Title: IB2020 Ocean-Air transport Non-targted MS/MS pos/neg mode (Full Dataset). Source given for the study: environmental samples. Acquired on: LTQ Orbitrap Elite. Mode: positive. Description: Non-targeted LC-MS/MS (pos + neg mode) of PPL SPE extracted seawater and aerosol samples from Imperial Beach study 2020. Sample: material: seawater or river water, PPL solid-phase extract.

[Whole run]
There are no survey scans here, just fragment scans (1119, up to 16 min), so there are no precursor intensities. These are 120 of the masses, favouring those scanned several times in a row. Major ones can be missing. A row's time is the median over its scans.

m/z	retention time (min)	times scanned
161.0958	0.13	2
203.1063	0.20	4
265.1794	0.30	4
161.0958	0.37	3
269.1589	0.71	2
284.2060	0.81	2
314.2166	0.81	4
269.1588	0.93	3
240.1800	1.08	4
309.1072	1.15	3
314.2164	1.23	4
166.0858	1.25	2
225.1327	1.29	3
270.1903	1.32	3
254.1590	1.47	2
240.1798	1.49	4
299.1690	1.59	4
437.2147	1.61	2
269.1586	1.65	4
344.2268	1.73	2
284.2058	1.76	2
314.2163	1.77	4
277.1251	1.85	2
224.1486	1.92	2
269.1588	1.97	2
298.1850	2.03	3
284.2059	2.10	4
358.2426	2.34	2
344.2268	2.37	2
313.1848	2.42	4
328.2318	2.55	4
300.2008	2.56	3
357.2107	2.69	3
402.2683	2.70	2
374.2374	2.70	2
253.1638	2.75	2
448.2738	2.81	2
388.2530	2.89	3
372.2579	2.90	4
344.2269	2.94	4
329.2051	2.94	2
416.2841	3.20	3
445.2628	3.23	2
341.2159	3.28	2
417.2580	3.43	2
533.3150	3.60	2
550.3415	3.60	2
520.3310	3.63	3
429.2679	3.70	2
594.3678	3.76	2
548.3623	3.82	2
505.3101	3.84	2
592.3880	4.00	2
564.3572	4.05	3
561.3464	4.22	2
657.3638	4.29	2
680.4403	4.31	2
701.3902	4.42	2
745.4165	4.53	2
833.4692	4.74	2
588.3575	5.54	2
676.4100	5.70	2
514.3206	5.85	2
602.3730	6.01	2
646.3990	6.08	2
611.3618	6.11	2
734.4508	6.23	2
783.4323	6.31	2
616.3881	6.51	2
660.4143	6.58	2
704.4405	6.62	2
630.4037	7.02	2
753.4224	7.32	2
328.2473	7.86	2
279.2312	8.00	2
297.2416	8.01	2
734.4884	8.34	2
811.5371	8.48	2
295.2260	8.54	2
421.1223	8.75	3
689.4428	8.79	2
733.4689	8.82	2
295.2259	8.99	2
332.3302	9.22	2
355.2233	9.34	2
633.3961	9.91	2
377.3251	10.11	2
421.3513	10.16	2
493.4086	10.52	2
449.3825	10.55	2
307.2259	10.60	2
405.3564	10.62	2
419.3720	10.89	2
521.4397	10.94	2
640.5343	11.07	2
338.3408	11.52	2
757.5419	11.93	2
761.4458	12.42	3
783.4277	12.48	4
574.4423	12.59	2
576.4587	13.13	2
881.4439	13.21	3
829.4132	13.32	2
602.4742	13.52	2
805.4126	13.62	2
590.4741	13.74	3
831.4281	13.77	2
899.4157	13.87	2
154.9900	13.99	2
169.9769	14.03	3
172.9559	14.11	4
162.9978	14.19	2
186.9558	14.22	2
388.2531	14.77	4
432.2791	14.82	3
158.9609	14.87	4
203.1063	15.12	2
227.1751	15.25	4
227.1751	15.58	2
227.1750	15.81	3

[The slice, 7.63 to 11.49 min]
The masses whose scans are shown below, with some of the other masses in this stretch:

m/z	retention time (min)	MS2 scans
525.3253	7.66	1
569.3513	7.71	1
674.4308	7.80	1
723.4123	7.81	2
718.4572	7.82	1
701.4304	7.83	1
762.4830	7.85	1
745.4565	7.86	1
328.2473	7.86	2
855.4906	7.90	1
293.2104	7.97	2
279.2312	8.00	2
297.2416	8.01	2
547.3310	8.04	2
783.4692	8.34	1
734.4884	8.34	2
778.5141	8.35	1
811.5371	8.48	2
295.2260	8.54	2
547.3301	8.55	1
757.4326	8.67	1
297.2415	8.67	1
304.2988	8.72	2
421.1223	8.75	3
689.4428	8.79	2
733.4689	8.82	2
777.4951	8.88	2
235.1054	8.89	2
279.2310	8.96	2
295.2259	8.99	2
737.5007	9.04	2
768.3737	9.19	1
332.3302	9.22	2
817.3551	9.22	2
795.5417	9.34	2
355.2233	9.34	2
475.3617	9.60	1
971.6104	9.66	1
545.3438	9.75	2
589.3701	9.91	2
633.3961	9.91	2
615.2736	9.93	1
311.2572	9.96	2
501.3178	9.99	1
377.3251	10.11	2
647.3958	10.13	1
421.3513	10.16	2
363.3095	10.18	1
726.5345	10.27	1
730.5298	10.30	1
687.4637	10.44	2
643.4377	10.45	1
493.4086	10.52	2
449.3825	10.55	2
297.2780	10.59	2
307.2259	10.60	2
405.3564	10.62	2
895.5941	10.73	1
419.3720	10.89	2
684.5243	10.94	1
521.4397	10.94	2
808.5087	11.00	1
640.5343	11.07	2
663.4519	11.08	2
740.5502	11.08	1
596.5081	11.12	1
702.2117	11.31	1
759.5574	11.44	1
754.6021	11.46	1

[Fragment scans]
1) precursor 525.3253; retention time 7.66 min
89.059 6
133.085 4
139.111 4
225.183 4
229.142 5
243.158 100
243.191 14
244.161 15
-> Tentative composition C25H49O11+. This ion alone may not settle the call.
Assigned peaks:
m/z 89.059 C4H9O2+
m/z 225.183 C14H25O2+
m/z 229.142 C12H21O4+
m/z 243.158 C13H23O4+

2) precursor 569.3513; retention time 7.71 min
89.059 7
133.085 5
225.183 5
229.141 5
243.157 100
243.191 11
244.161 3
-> Tentative composition C27H53O12+.
Ranked candidates for C27H52O12 [M+H]+:
COC(=O)CCCCCCCCC(=O)OCCOCCOCCOCCOCCOCCOCCOCCO (in silico) 10%
none of these 90%
Assigned peaks:
m/z 89.059 C4H9O2+
m/z 225.183 C14H25O2+
m/z 229.141 C12H21O4+
m/z 243.157 C13H23O4+

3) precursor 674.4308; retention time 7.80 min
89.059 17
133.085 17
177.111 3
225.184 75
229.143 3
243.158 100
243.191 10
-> Ion C31H64NO14+, likely [M+NH4]+ of C31H60O14; structure open.
Assigned peaks:
m/z 89.059 C4H9O2+
m/z 225.184 C14H25O2+
m/z 243.158 C13H23O4+

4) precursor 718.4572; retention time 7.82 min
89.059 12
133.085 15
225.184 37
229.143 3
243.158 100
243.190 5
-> Ion C33H68NO15+, likely [M+NH4]+ of C33H64O15; structure open.
Assigned peaks:
m/z 89.059 C4H9O2+
m/z 225.184 C14H25O2+
m/z 243.158 C13H23O4+

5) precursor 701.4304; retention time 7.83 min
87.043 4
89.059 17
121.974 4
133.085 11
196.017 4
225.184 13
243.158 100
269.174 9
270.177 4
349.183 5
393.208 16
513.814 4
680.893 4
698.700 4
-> Elutes with scan 4, and together they fit one molecule, C33H64O15, as [M+NH4]+ there and [M+H]+ here. So this ion is probably C33H65O15+.
Assigned peaks:
m/z 87.043 C4H7O2+
m/z 89.059 C4H9O2+
m/z 225.184 C14H25O2+
m/z 243.158 C13H23O4+
m/z 349.183 C16H29O8+

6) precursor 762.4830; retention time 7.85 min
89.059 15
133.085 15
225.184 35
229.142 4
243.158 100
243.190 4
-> Tentative composition C35H72NO16+.
Assigned peaks:
m/z 89.059 C4H9O2+
m/z 225.184 C14H25O2+
m/z 243.158 C13H23O4+

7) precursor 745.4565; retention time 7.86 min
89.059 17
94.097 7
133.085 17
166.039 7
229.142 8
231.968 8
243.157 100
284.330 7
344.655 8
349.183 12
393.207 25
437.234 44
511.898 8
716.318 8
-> Low-mass fragments fit 89.059 C4H9O2+.

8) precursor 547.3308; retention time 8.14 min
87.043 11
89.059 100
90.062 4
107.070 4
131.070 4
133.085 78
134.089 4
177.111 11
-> Likely dodecaethylene glycol, OCCOCCOCCOCCOCCOCCOCCOCCOCCOCCOCCOCCO (C24H50O13, [M+H]+). Class: Organooxygen compounds.
Ranked candidates for C24H50O13 [M+H]+:
dodecaethylene glycol, OCCOCCOCCOCCOCCOCCOCCOCCOCCOCCOCCOCCO 84%
none of these 16%
Assigned peaks:
m/z 87.043 C4H7O2+
m/z 89.059 C4H9O2+ (piece *CCOCCO)
m/z 107.070 C4H11O3+ (piece *OCCOCCO)

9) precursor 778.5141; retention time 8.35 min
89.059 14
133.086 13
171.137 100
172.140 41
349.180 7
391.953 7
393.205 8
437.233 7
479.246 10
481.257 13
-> Tentatively CCCCCCCC(=O)OCCOCCOCCOCCOCCOCCOCCOCCOCCOCCOCCOCCOCCOCCO (C36H72O16, [M+NH4]+).
Ranked candidates for C36H72O16 [M+NH4]+:
CCCCCCCC(=O)OCCOCCOCCOCCOCCOCCOCCOCCOCCOCCOCCOCCOCCOCCO 69%
CCCCC(CC)C(=O)OCCOCCOCCOCCOCCOCCOCCOCCOCCOCCOCCOCCOCCOCCO 4%
none of these 27%
Assigned peaks:
m/z 89.059 C4H9O2+
m/z 171.137 C10H19O2+

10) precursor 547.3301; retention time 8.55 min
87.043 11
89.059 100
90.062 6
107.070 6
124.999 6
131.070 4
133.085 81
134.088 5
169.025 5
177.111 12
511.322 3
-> Likely dodecaethylene glycol, OCCOCCOCCOCCOCCOCCOCCOCCOCCOCCOCCOCCO (C24H50O13, [M+H]+). Class: Organooxygen compounds.
Ranked candidates for C24H50O13 [M+H]+:
dodecaethylene glycol, OCCOCCOCCOCCOCCOCCOCCOCCOCCOCCOCCOCCO 83%
none of these 17%
Assigned peaks:
m/z 87.043 C4H7O2+
m/z 89.059 C4H9O2+ (piece *CCOCCO)
m/z 107.070 C4H11O3+ (piece *OCCOCCO)
m/z 131.070 C6H11O3+

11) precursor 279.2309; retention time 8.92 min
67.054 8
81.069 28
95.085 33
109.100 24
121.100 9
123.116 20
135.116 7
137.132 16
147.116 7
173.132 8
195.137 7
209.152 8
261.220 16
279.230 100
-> Probably FA 18:3, C18H30O2, as [M+H]+.
Assigned peaks:
m/z 67.054 C5H7+
m/z 81.069 C6H9+
m/z 95.085 C7H11+
m/z 109.100 C8H13+
m/z 121.100 C9H13+
m/z 123.116 C9H15+
m/z 135.116 C10H15+
m/z 137.132 C10H17+
m/z 147.116 C11H15+
m/z 195.137 C12H19O2+
m/z 209.152 C13H21O2+
m/z 261.220 C18H29O+
m/z 279.230 C18H31O2+ precursor

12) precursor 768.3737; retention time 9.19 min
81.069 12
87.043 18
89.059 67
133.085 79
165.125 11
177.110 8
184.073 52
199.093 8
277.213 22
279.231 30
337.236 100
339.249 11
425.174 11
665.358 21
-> Low-mass fragments fit 89.059 C4H9O2+, 87.043 C4H7O2+, 81.069 C6H9+.

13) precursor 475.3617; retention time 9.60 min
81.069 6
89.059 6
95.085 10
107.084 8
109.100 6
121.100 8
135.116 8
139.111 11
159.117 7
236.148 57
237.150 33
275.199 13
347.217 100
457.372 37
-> Low-mass fragments fit 139.111 C9H15O+, 135.116 C10H15+, 121.100 C9H13+, 109.100 C8H13+, 107.084 C8H11+, 95.085 C7H11+, 89.059 C4H9O2+, 81.069 C6H9+.

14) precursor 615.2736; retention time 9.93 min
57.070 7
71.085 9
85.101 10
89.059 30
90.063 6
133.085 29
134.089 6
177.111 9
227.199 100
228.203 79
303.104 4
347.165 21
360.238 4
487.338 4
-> Low-mass fragments fit 89.059 C4H9O2+, 85.101 C6H13+, 71.085 C5H11+, 57.070 C4H9+.

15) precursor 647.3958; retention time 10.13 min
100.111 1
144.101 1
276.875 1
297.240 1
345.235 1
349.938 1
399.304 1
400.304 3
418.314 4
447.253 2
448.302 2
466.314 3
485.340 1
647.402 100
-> Low-mass fragments fit 144.101 C7H14NO2+, 100.111 C6H14N+.

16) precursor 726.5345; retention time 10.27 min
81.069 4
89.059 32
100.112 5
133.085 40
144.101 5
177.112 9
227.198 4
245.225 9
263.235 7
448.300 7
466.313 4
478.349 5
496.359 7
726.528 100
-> Tentative composition C37H76NO12+. This spectrum alone may not be enough to confirm it.
Ranked candidates for C37H72O12 [M+NH4]+:
CCCCCCCCCCCCCCCCCC(=O)OCCOCCOCCOCCOCCOCCOCCOCCOCCC(=O)O 31%
CCCCCCCCCCCCCCCCCC(=O)OCCOCCOCCOCCOCCOCCOCCOCCOCC(=O)OC 5%
none of these 64%
Assigned peaks:
m/z 81.069 C6H9+
m/z 89.059 C4H9O2+
m/z 227.198 C14H27O2+
m/z 245.225 C18H29+
m/z 263.235 C18H31O+
m/z 726.528 C37H76NO12+ precursor

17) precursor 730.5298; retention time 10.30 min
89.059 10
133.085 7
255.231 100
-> Low-mass fragments fit 89.059 C4H9O2+.

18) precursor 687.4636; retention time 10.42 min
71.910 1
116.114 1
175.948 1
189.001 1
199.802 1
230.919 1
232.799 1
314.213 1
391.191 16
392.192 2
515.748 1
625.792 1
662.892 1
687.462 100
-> Tentative composition C35H68NaO11+. This ion alone may not settle the call.
Assigned peaks:
m/z 391.191 C16H32NaO9+
m/z 687.462 C35H68NaO11+ precursor

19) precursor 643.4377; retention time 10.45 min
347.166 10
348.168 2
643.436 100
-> Ion C33H64NaO10+, likely [M+Na]+ of C33H64O10; structure open. This ion alone may not settle the call.
Assigned peaks:
m/z 347.166 C14H28NaO8+
m/z 643.436 C33H64NaO10+ precursor

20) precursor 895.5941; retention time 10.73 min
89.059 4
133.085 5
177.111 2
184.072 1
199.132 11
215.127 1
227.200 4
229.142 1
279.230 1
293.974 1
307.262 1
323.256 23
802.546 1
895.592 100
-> Low-mass fragments fit 89.059 C4H9O2+.

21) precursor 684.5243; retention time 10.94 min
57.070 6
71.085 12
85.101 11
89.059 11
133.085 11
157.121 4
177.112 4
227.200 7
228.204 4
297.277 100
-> Low-mass fragments fit 89.059 C4H9O2+, 85.101 C6H13+, 71.085 C5H11+. Formula candidates: C35H74NO11+ 0.40.

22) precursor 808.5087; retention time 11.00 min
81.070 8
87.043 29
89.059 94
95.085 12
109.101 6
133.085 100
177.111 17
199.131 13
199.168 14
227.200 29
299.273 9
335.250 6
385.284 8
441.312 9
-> Low-mass fragments fit 109.101 C8H13+, 95.085 C7H11+, 89.059 C4H9O2+, 87.043 C4H7O2+, 81.070 C6H9+.

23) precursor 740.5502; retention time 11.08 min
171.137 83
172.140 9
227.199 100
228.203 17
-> [M+NH4]+ of C38H74O12; a weak lead is CCCCCCCCCCCC(=O)OCCOCCOCCOCCOCCOCCOCCOCCOCCOC(=O)CCCCCCC or something close to it.
Assigned peaks:
m/z 171.137 C10H19O2+
m/z 227.199 C14H27O2+

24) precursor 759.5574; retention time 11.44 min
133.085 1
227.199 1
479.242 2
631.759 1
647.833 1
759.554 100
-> Tentative composition C40H80NaO11+. This ion alone may not settle the call.

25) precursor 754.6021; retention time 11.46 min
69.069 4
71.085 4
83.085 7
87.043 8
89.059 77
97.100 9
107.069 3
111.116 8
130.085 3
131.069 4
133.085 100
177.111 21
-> Ion C40H84NO11+, likely [M+NH4]+ of C40H80O11; structure open.
Ranked candidates:
CCCCCCCCC=CCCCCCCCCCCOCCOCCOCCOCCOCCOCCOCCOCCOCCOCCO as [M+NH4]+ (in silico) 4%
CC(=CCOCCOCCOCCOCCOCCOCCOCCOCCOCCOCCO)CCCC(C)CCCC(C)CCCC(C)C as [M+NH4]+ (in silico) 4%
CCCCCCCCCCCCCCCCCCOCCOCCOCCOCCOCCOCCOCCOCCOCCOCCOCCN as [M+H]+ 3%
none of these 89%
Assigned peaks:
m/z 69.069 C5H9+
m/z 83.085 C6H11+
m/z 87.043 C4H7O2+
m/z 97.100 C7H13+
m/z 111.116 C8H15+

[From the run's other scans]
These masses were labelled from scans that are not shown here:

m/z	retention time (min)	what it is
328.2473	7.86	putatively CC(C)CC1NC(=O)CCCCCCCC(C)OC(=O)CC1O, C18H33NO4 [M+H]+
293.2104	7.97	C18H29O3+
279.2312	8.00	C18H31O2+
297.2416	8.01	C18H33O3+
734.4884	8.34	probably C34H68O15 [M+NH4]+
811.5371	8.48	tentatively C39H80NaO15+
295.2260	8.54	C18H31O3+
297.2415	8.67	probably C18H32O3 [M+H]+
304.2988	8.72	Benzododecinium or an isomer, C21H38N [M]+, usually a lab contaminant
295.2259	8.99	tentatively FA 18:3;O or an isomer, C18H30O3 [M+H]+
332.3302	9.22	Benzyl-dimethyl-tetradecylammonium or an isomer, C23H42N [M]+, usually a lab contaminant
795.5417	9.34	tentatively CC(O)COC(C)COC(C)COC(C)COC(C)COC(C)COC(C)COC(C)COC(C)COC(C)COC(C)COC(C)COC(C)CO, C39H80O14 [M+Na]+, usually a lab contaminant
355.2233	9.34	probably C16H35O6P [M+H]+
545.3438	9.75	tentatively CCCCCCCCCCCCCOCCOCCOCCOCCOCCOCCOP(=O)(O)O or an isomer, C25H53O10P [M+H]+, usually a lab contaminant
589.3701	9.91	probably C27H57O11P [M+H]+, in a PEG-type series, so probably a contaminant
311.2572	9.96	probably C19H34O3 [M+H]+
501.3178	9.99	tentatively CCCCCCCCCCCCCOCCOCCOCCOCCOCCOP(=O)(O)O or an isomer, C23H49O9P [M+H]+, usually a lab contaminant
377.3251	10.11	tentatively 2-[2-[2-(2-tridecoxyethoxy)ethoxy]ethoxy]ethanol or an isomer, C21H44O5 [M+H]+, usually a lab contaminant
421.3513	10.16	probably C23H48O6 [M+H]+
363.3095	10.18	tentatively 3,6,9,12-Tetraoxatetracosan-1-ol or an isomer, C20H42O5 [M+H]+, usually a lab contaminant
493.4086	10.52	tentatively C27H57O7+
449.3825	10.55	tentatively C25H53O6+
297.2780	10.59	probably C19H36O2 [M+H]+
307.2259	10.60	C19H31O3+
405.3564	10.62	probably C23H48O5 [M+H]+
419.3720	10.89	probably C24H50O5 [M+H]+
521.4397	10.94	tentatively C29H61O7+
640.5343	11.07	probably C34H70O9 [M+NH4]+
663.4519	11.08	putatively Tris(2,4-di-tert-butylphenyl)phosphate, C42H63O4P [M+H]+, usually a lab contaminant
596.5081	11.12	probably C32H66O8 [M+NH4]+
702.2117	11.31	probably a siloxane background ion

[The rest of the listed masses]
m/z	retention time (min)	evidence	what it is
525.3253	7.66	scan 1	tentatively C25H49O11+
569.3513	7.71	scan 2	tentatively C27H53O12+
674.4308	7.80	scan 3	probably C31H60O14 [M+NH4]+
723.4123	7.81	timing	probably [M+Na]+ of the molecule that gives 718.4572 (C33H64O15)
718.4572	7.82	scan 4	probably C33H64O15 [M+NH4]+
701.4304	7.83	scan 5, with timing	probably [M+H]+ of the molecule that gives 718.4572 (C33H64O15)
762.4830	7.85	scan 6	tentatively C35H72NO16+
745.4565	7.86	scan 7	unlabelled
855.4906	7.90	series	probably an ethoxylated polymer, one of a series with steps of C2H4O
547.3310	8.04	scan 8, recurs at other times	likely dodecaethylene glycol, C24H50O13 [M+H]+, usually a lab contaminant (perhaps background, or a peak's tail)
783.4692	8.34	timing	probably [M+Na]+ of the molecule that gives 778.5141 (C36H72O16), usually a lab contaminant
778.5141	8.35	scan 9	tentatively CCCCCCCC(=O)OCCOCCOCCOCCOCCOCCOCCOCCOCCOCCOCCOCCOCCOCCO, C36H72O16 [M+NH4]+, usually a lab contaminant
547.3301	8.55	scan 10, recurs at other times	likely dodecaethylene glycol, C24H50O13 [M+H]+, usually a lab contaminant (perhaps background, or a peak's tail)
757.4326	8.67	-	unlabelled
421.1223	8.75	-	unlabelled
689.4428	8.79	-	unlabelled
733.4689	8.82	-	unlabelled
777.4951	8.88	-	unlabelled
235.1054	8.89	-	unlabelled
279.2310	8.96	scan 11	likely FA 18:3, C18H30O2 [M+H]+
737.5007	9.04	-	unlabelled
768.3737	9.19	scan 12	unlabelled
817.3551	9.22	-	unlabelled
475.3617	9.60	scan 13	unlabelled
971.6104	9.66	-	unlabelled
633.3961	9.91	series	probably an ethoxylated polymer, one of a series with steps of C2H4O
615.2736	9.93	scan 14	unlabelled
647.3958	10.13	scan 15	unlabelled
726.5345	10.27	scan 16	tentatively C37H76NO12+
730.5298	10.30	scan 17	unlabelled
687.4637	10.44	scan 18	tentatively C35H68NaO11+
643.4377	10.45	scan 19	probably C33H64O10 [M+Na]+
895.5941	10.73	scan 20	unlabelled
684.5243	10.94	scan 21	unlabelled
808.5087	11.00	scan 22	unlabelled
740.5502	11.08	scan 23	tentatively CCCCCCCCCCCC(=O)OCCOCCOCCOCCOCCOCCOCCOCCOCCOC(=O)CCCCCCC or an isomer, C38H74O12 [M+NH4]+, usually a lab contaminant
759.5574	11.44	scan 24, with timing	probably [M+Na]+ of the molecule that gives 754.6021 (C40H80O11)
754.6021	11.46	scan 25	probably C40H80O11 [M+NH4]+

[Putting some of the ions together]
- At 7.82 min, 3 masses probably come from one molecule, C33H64O15: 718.4572 [M+NH4]+, 701.4304 [M+H]+ and 723.4123 [M+Na]+.
- At 8.35 min, 2 masses probably come from one molecule, tentatively CCCCCCCC(=O)OCCOCCOCCOCCOCCOCCOCCOCCOCCOCCOCCOCCOCCOCCO (C36H72O16), usually a lab contaminant: 778.5141 [M+NH4]+ and 783.4692 [M+Na]+.
- At 11.46 min, 2 masses probably come from one molecule, C40H80O11: 754.6021 [M+NH4]+ and 759.5574 [M+Na]+.